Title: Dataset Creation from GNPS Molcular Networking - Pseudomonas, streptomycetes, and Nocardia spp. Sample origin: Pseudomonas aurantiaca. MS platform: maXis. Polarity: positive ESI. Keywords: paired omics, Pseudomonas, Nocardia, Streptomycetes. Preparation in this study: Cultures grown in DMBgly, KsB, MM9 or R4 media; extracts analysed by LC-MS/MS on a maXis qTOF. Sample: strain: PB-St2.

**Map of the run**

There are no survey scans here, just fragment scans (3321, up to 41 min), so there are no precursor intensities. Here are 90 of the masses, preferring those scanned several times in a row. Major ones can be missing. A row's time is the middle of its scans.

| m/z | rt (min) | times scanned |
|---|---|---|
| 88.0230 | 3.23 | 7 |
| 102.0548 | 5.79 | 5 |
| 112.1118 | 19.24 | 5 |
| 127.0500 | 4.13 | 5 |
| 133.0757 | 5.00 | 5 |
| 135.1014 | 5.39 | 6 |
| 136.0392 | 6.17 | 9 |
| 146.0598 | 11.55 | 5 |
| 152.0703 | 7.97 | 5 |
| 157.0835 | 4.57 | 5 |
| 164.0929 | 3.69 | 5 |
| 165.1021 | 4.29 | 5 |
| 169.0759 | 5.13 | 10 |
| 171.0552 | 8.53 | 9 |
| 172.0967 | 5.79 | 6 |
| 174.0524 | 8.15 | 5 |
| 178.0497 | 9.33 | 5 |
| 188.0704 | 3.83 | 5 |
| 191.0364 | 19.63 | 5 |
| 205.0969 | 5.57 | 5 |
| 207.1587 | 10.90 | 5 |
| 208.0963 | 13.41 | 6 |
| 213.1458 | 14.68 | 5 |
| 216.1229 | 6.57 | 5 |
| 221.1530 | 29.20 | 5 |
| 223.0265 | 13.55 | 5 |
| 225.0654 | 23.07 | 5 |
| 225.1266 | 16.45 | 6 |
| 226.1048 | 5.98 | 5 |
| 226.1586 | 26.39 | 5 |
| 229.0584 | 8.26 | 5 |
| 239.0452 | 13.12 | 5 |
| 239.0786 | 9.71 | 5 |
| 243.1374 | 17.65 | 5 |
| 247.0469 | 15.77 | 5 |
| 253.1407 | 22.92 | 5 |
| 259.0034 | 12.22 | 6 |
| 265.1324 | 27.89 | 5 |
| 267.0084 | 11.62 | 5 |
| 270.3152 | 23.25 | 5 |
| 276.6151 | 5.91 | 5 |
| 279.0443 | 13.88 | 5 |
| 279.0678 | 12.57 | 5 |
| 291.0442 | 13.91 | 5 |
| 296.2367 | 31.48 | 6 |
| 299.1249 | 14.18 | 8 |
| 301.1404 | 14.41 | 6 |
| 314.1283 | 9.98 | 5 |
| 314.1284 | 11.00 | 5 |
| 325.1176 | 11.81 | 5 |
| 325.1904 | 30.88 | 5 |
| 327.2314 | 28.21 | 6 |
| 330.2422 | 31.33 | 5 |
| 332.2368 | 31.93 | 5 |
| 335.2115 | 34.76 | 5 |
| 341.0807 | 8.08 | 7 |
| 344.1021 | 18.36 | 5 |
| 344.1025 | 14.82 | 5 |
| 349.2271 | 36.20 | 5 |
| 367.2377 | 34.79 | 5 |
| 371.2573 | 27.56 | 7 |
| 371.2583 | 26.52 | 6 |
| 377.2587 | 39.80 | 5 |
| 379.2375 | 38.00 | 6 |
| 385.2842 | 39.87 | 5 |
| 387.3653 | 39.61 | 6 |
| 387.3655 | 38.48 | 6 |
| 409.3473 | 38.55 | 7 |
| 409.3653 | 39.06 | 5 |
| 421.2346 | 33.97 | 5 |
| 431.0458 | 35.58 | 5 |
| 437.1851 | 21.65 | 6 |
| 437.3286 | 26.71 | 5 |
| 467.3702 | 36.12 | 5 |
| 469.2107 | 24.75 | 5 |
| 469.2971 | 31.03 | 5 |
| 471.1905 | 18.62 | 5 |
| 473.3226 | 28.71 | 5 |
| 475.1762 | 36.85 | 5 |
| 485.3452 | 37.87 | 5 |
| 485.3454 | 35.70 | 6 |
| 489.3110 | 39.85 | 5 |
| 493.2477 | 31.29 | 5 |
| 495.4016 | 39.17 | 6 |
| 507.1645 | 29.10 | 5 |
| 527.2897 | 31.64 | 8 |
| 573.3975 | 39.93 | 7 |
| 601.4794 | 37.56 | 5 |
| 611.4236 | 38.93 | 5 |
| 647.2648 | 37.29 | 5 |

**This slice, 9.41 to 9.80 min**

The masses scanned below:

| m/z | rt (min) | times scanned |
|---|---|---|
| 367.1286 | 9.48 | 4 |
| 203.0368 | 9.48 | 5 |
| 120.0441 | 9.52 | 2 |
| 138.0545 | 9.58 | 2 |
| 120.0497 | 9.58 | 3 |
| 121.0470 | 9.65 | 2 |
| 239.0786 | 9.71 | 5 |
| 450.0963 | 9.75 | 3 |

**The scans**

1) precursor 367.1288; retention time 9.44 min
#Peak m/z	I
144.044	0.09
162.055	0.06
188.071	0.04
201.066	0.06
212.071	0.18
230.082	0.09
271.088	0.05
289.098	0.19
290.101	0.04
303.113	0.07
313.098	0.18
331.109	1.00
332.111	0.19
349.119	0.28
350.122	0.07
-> Assigned product ions: 349.119 C20H17N2O4+, 331.109 C20H15N2O3+, 289.098 C18H13N2O2+, 212.071 C13H10NO2+. Likely formula C20H18N2O5 ([M+H]+, ion C20H19N2O5+). (p = 0.91)

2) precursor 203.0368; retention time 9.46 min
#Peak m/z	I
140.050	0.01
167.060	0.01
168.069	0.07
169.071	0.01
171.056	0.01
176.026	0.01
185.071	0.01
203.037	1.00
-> Fragments: 167.060 C11H7N2+, 140.050 C10H6N+. Likely formula C11H7ClN2 ([M+H]+, ion C11H8ClN2+). (p = 0.94)

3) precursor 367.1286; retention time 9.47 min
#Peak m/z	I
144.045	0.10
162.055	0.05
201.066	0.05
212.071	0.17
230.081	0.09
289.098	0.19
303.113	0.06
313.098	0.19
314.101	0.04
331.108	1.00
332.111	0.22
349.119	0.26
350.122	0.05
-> Likely formula C20H18N2O5 ([M+H]+, ion C20H19N2O5+). (p = 0.91)

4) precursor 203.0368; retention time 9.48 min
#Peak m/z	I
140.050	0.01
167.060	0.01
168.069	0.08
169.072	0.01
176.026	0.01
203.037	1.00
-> Likely formula C11H7ClN2 ([M+H]+, ion C11H8ClN2+). (p = 0.94)

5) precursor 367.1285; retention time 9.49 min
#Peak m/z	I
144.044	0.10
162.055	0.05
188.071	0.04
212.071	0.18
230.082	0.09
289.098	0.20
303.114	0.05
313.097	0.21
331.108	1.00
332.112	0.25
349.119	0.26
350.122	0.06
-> Likely formula C20H18N2O5 ([M+H]+, ion C20H19N2O5+). (p = 0.91)

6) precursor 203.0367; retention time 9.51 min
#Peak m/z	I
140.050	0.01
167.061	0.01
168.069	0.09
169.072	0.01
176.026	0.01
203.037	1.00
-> Fragment formulas: 167.061 C11H7N2+, 140.050 C10H6N+. Likely formula C11H7ClN2 ([M+H]+, ion C11H8ClN2+). (p = 0.94)

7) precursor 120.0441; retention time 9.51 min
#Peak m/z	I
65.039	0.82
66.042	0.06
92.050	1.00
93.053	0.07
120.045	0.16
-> Ion formula C7H6NO+; adduct and structure open. (p = 1.00)

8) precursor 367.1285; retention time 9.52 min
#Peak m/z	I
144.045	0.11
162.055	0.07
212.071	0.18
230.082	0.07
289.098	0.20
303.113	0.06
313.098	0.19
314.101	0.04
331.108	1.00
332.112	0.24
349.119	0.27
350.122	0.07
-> Likely formula C20H18N2O5 ([M+H]+, ion C20H19N2O5+). (p = 0.91)

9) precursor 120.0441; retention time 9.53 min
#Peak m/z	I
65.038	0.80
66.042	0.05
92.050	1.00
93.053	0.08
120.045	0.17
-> Ion formula C7H6NO+; adduct and structure open. (p = 1.00)

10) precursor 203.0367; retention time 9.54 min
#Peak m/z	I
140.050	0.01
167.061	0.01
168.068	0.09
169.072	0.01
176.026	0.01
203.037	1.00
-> Fragments: 167.061 C11H7N2+, 140.050 C10H6N+. Likely formula C11H7ClN2 ([M+H]+, ion C11H8ClN2+). (p = 0.94)

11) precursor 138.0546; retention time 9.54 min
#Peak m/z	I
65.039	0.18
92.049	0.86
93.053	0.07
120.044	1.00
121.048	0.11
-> Ion formula C7H8NO2+; adduct and structure open. (p = 1.00) Likely class: Benzene and substituted derivatives.

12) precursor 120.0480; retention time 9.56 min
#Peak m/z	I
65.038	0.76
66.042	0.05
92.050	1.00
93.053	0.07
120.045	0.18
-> Unknown.

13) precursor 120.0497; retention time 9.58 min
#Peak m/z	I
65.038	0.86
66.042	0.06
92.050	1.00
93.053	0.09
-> No annotation.

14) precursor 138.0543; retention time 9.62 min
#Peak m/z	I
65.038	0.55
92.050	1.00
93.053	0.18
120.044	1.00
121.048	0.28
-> Assigned ions: 120.044 C7H6NO+, 92.050 C6H6N+, 65.038 C5H5+. Ion formula C7H8NO2+; adduct and structure open. (p = 1.00) Likely class: Benzene and substituted derivatives.

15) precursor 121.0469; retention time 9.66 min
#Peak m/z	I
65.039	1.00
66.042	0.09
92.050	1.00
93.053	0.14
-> Tentatively 2-Aminobenzoic acid, Nc1ccccc1C(=O)O (C7H7NO2, [M+H-H2O]+). What was isolated is the M+1 isotope of that ion. (p = 0.63)

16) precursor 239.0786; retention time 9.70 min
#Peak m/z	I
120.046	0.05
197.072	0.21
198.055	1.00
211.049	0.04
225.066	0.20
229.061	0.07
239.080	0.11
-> Likely formula C12H12N2O2 ([M+Na]+, ion C12H12N2NaO2+). Another ion of the same compound would help confirm this. (p = 0.91)

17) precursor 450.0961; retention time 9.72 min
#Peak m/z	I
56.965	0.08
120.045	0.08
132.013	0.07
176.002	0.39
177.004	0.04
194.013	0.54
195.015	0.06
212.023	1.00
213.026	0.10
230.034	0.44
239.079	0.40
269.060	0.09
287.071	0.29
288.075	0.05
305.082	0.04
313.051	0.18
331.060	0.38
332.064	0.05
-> Formula candidates: C19H20N3O8S+, score 0.46.

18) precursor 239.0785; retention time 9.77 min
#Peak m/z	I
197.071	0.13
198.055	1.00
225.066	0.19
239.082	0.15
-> Likely formula C12H12N2O2 ([M+Na]+, ion C12H12N2NaO2+). Another ion of the same compound would help confirm this. (p = 0.85)

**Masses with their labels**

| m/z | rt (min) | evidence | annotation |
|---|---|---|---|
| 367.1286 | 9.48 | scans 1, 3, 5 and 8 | probably C20H18N2O5 [M+H]+ |
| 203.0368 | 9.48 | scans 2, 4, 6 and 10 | probably C11H7ClN2 [M+H]+ |
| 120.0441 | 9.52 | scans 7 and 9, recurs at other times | C7H6NO+ (perhaps background, or a peak's tail) |
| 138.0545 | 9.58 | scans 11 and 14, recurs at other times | C7H8NO2+ (perhaps background, or a peak's tail) |
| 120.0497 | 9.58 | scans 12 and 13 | not assigned |
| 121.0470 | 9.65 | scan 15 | perhaps an isotope peak of C7H6NO+ |
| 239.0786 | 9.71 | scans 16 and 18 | probably C12H12N2O2 [M+Na]+ |
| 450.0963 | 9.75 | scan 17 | not assigned |